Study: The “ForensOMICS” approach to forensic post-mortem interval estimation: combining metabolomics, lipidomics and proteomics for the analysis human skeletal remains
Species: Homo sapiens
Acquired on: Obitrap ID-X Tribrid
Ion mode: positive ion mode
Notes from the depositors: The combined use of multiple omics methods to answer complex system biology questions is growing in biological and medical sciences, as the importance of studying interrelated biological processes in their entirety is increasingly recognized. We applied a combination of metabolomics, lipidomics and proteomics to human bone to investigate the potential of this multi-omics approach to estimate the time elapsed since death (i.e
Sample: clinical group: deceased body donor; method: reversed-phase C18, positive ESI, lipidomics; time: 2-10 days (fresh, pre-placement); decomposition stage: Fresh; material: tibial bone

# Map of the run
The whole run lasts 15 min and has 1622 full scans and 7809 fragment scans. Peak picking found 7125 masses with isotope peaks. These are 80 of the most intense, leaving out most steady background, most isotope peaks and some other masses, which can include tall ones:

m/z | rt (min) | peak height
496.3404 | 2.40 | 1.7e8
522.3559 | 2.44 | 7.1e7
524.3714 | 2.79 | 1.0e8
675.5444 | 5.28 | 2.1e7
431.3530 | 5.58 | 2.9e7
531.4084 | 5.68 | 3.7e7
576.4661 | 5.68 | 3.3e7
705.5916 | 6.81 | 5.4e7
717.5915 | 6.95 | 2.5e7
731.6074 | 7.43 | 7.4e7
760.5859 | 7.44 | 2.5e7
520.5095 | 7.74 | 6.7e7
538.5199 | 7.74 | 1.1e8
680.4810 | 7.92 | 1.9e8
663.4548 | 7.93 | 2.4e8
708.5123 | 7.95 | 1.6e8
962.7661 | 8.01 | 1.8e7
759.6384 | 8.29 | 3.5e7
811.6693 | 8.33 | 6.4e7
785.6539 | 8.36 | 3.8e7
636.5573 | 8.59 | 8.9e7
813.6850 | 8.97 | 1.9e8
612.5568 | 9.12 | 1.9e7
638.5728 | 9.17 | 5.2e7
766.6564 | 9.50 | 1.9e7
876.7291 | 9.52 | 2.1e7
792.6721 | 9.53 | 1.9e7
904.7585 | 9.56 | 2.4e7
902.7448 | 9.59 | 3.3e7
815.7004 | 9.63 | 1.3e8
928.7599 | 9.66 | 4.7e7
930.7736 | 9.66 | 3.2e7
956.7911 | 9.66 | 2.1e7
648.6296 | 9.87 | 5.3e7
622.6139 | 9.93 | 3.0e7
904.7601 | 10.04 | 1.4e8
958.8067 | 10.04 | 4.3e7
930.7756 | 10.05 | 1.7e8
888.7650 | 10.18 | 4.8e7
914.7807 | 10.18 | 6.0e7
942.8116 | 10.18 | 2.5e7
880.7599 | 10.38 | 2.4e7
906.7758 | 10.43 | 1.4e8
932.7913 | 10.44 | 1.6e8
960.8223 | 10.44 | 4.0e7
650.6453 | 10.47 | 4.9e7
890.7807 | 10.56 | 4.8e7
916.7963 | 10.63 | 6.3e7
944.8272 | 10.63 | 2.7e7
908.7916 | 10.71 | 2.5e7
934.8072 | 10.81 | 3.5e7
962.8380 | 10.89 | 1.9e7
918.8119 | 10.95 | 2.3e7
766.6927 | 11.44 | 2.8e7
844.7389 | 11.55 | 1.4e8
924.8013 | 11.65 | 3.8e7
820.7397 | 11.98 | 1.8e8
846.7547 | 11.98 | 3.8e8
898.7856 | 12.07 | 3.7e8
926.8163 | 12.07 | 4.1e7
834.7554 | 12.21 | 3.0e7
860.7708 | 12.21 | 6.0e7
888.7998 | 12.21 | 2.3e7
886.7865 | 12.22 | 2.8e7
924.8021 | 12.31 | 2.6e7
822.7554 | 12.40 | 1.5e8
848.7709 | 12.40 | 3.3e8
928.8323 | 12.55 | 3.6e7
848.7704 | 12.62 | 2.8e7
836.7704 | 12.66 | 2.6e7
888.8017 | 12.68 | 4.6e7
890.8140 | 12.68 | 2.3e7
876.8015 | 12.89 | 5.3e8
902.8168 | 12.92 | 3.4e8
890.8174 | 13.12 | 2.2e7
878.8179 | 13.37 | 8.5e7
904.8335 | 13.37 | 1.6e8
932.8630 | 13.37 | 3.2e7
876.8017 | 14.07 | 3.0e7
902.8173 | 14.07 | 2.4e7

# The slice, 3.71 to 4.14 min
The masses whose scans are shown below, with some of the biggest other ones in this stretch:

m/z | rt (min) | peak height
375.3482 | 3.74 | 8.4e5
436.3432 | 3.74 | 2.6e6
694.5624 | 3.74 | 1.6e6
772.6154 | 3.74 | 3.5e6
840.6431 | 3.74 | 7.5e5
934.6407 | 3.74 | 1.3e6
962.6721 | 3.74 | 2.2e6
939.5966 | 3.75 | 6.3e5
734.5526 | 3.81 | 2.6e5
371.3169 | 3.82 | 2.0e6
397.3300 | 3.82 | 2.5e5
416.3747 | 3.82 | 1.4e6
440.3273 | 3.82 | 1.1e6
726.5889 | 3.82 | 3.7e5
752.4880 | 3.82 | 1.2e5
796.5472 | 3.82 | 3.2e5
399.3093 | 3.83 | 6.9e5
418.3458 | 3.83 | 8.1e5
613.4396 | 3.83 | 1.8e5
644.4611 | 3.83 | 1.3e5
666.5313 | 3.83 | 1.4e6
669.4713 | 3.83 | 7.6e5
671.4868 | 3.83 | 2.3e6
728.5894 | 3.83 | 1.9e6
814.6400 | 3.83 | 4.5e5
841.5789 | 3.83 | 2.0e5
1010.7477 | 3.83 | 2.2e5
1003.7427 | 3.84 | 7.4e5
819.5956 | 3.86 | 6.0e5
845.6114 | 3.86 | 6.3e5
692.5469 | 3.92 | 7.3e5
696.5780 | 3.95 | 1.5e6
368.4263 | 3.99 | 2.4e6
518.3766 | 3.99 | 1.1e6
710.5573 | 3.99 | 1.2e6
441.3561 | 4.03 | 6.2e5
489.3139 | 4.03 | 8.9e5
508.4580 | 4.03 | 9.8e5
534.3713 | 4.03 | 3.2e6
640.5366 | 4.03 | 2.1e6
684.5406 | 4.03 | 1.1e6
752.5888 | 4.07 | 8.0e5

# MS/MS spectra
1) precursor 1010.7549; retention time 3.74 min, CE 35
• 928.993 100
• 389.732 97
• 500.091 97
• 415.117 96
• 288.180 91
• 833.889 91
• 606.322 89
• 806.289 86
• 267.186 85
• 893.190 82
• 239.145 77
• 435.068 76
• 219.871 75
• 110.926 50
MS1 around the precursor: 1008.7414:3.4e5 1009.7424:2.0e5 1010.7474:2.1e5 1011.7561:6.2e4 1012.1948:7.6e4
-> Tentative composition C50H108NO18+. Another ion of the same compound would help confirm this.

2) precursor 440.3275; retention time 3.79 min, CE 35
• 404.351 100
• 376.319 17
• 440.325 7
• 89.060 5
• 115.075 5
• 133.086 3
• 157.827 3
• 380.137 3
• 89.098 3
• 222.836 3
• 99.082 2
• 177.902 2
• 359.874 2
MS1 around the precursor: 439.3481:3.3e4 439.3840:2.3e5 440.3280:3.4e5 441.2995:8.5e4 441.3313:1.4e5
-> Losses from the precursor: HCl to 404.351. Fragments with one fitting formula: 115.075 C6H11O2+, 89.060 C4H9O2+. No formula scored well. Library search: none.

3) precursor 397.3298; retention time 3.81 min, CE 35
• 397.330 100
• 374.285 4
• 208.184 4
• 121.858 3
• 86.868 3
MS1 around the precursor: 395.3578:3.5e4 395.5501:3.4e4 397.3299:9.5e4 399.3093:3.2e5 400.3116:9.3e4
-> Tentative composition C22H46NaO4+. Another ion of the same compound would help confirm this.

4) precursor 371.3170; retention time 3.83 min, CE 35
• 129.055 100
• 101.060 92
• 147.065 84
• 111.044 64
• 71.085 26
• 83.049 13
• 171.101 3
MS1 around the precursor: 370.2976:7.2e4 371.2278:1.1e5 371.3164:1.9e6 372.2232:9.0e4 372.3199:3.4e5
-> Di(2-ethylhexyl) adipate, C22H42O4, [M+H]+, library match (level 2). SMILES C(CCCC(=O)OCC(CC)CCCC)C(=O)OCC(CC)CCCC. Class: Lipids and lipid-like molecules / Fatty Acyls.
Assigned peaks:
- 71.085: C5H11+
- 83.049: C5H7O+
- 101.060: C5H9O2+
- 111.044: C6H7O2+
- 129.055: C6H9O3+
- 147.065: C6H11O4+

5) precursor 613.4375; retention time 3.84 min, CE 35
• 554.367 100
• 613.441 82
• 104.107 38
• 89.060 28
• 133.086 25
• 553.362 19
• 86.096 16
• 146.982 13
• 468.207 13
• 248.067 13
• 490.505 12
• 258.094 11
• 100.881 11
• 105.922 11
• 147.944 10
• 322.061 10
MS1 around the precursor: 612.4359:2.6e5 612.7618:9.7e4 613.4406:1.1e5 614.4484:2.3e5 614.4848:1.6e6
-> Fragments with one fitting formula: 133.086 C6H13O3+, 104.107 C5H14NO+, 89.060 C4H9O2+, 86.096 C5H12N+. No formula scored well. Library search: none.

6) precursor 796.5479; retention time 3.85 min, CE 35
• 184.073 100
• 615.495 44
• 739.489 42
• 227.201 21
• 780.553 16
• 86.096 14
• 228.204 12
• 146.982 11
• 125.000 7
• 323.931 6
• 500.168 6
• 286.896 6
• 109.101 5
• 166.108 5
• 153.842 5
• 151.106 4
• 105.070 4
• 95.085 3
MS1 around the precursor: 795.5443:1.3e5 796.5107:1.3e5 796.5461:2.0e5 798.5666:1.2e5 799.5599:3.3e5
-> Tentative composition C42H80NNaO9P+. The call may need more than this one scan. (p = 0.66).
Assigned peaks:
- 86.096: C5H12N+
- 109.101: C8H13+
- 146.982: C2H5NaO4P+
- 166.108: C6H16NO4+
- 227.201: C14H27O2+
- 739.489: C39H73NaO9P+

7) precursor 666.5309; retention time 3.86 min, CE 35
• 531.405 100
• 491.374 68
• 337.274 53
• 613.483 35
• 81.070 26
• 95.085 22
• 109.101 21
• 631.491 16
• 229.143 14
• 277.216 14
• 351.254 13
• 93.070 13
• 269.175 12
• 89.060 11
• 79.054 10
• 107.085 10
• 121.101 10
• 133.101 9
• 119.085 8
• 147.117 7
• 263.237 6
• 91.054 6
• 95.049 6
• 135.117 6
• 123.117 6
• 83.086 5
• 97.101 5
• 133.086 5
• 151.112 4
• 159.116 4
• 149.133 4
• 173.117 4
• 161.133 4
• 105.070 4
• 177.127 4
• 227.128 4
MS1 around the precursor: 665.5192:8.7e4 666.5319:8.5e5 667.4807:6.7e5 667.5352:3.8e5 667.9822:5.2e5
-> Tentative composition C39H72NO7+. (p = 0.69).
Assigned peaks:
- 79.054: C6H7+
- 81.070: C6H9+
- 83.086: C6H11+
- 91.054: C7H7+
- 93.070: C7H9+
- 95.049: C6H7O+
- 95.085: C7H11+
- 97.101: C7H13+
- 105.070: C8H9+
- 107.085: C8H11+
- 109.101: C8H13+
- 119.085: C9H11+
- 121.101: C9H13+
- 123.117: C9H15+
- 133.101: C10H13+
- 135.117: C10H15+
- 147.117: C11H15+
- 149.133: C11H17+
- 151.112: C10H15O+
- 159.116: C12H15+
- 161.133: C12H17+
- 173.117: C9H17O3+
- 177.127: C12H17O+
- 229.143: C12H21O4+
- 263.237: C18H31O+
- 269.175: C15H25O4+
- 277.216: C18H29O2+
- 337.274: C21H37O3+
- 351.254: C21H35O4+
- 491.374: C30H51O5+
- 613.483: C39H65O5+
- 631.491: C39H67O6+

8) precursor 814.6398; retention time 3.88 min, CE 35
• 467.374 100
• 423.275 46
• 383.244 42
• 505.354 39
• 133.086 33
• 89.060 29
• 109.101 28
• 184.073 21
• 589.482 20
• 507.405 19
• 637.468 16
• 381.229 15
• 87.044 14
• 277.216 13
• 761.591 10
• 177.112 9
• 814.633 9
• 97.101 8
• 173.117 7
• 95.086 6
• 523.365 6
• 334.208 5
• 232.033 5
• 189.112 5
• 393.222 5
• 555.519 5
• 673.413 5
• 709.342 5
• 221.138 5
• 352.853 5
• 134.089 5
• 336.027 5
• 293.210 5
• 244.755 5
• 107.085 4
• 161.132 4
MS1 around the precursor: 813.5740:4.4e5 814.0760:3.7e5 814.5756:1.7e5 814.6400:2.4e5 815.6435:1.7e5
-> Fragments with one fitting formula: 173.117 C9H17O3+, 133.086 C6H13O3+, 109.101 C8H13+, 97.101 C7H13+, 95.086 C7H11+, 89.060 C4H9O2+, 87.044 C4H7O2+. No formula scored well. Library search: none. The spectrum may be mixed.

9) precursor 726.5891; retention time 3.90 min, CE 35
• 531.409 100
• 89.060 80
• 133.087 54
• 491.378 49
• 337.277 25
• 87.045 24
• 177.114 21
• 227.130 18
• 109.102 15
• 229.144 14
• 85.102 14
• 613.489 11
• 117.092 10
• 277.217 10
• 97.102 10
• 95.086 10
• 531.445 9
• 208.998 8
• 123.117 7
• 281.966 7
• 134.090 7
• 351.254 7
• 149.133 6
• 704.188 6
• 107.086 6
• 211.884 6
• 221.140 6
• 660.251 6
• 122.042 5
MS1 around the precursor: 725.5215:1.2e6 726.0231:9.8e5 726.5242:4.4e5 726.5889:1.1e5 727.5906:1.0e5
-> Fragments with one fitting formula: 123.117 C9H15+, 117.092 C6H13O2+, 107.086 C8H11+, 97.102 C7H13+, 95.086 C7H11+, 87.045 C4H7O2+, 85.102 C6H13+. No formula scored well. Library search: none. The spectrum may be mixed.

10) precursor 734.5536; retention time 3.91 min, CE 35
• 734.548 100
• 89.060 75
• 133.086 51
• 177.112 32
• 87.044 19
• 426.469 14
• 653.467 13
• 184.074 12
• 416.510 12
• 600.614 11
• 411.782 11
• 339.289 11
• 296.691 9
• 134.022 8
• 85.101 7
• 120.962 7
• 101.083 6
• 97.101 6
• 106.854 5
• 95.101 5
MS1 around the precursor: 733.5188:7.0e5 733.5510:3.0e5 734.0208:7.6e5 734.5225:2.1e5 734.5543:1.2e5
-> Fragments with one fitting formula: 133.086 C6H13O3+, 97.101 C7H13+, 89.060 C4H9O2+, 87.044 C4H7O2+, 85.101 C6H13+. No formula scored well. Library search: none. The spectrum may be mixed.

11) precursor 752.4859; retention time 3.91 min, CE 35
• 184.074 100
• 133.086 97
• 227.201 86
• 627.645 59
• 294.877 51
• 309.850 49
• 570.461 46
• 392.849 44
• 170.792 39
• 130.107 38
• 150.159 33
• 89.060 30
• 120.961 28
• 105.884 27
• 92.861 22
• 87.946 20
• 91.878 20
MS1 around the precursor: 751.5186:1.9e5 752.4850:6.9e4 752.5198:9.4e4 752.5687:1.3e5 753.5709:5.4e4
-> Fragments with one fitting formula: 133.086 C6H13O3+, 89.060 C4H9O2+. No formula scored well. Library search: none. The spectrum may be mixed.

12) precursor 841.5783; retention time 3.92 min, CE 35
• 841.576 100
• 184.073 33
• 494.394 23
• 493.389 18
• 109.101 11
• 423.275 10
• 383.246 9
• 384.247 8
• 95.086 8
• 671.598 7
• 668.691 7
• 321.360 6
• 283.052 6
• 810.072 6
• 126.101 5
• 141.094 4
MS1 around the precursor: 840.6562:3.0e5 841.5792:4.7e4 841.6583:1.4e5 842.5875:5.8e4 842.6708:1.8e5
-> Fragments with one fitting formula: 109.101 C8H13+, 95.086 C7H11+. No formula scored well. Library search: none. The spectrum may be mixed.

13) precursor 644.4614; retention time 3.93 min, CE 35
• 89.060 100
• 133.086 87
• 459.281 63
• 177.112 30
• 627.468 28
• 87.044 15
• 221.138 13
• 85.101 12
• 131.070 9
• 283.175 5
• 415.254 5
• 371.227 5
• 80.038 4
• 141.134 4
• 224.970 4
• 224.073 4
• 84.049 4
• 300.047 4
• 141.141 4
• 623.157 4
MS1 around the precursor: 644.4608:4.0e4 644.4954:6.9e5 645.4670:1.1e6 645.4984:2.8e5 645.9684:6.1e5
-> Fragments with one fitting formula: 133.086 C6H13O3+, 131.070 C6H11O3+, 89.060 C4H9O2+, 87.044 C4H7O2+, 85.101 C6H13+. No formula scored well. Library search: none. The spectrum may be mixed.

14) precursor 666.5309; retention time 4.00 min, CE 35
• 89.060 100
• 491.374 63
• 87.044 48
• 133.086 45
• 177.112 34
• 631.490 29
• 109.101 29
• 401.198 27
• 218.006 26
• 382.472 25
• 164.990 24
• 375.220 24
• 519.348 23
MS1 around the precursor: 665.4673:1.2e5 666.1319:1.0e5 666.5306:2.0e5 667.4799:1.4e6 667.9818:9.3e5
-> Tentative composition C39H72NO7+. A better scan would help confirm this. (p = 0.69).
Assigned peaks:
- 87.044: C4H7O2+
- 109.101: C8H13+
- 491.374: C30H51O5+
Possible structures for C39H68O7 [M+NH4]+ (probability):
- Uvaricin, CCCCCCCCCCC(OC(C)=O)C1CCC(C2CCC(C(O)CCCCCCCCCCCCC3=CC(C)OC3=O)O2)O1 20%
- other 80%

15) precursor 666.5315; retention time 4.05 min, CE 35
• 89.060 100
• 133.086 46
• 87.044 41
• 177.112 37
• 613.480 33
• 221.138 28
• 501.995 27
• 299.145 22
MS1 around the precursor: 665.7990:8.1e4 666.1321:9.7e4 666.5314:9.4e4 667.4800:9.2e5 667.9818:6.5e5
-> Tentative composition C39H72NO7+. A better scan would help confirm this. (p = 0.69) The spectrum may be mixed.
Assigned peaks:
- 87.044: C4H7O2+
- 613.480: C39H65O5+
Possible structures for C39H68O7 [M+NH4]+ (probability):
- Uvaricin, CCCCCCCCCCC(OC(C)=O)C1CCC(C2CCC(C(O)CCCCCCCCCCCCC3=CC(C)OC3=O)O2)O1 20%
- other 80%

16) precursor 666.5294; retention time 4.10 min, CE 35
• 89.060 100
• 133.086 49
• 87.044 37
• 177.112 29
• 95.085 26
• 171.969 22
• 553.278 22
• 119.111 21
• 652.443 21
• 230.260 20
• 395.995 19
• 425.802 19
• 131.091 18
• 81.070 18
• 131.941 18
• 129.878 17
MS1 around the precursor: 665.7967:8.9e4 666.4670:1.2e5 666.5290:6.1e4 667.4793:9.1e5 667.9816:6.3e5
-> Fragments with one fitting formula: 133.086 C6H13O3+, 95.085 C7H11+, 89.060 C4H9O2+, 87.044 C4H7O2+, 81.070 C6H9+. No formula scored well. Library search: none. The spectrum may be mixed.

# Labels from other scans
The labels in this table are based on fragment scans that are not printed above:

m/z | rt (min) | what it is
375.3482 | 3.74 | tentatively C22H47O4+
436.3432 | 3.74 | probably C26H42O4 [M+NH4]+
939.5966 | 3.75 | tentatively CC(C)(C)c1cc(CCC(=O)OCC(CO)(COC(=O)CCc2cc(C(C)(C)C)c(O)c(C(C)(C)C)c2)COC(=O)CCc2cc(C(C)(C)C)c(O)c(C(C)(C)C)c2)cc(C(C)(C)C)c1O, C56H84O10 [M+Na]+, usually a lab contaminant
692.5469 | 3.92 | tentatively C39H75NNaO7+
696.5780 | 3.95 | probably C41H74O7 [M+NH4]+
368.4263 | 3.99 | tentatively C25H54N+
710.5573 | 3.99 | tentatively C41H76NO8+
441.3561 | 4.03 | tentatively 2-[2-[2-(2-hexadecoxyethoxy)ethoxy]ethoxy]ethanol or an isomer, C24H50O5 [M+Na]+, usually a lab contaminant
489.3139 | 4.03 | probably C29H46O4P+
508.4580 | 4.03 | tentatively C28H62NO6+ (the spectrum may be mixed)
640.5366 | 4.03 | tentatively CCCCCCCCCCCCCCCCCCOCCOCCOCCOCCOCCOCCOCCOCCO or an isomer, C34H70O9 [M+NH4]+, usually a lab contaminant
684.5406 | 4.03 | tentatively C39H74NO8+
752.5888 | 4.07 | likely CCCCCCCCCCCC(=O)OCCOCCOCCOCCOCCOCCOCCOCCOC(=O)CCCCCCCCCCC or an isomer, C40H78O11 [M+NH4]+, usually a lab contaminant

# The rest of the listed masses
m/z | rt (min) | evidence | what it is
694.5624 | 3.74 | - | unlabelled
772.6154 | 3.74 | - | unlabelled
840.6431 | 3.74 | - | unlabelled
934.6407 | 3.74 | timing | probably [M+NH4]+ of the molecule that gives 939.5966 (C56H84O10), usually a lab contaminant
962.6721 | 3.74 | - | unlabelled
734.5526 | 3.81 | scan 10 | unlabelled
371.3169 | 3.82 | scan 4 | putatively Di(2-ethylhexyl) adipate, C22H42O4 [M+H]+, usually a lab contaminant
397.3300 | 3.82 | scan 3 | tentatively C22H46NaO4+
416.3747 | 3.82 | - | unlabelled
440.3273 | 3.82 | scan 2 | unlabelled
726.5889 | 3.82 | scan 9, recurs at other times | unlabelled (perhaps background, or a peak's tail)
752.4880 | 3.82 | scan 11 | unlabelled
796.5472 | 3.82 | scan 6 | tentatively C42H80NNaO9P+
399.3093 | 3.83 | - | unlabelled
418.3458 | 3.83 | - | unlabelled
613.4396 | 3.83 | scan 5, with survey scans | probably an isotope peak of 612.4357
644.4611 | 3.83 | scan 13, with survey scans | probably an isotope peak of 643.4542
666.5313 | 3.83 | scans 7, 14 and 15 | tentatively C39H72NO7+
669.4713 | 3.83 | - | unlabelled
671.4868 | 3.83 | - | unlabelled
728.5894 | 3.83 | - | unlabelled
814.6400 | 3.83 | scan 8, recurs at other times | unlabelled (perhaps background, or a peak's tail)
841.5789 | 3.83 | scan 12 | unlabelled
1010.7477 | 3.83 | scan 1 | tentatively C50H108NO18+
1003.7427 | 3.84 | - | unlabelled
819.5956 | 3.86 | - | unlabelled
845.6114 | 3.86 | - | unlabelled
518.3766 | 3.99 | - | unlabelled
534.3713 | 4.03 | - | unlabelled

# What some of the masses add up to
- At 3.75 min, 2 masses probably come from one molecule, tentatively CC(C)(C)c1cc(CCC(=O)OCC(CO)(COC(=O)CCc2cc(C(C)(C)C)c(O)c(C(C)(C)C)c2)COC(=O)CCc2cc(C(C)(C)C)c(O)c(C(C)(C)C)c2)cc(C(C)(C)C)c1O (C56H84O10), usually a lab contaminant: 939.5966 [M+Na]+ and 934.6407 [M+NH4]+.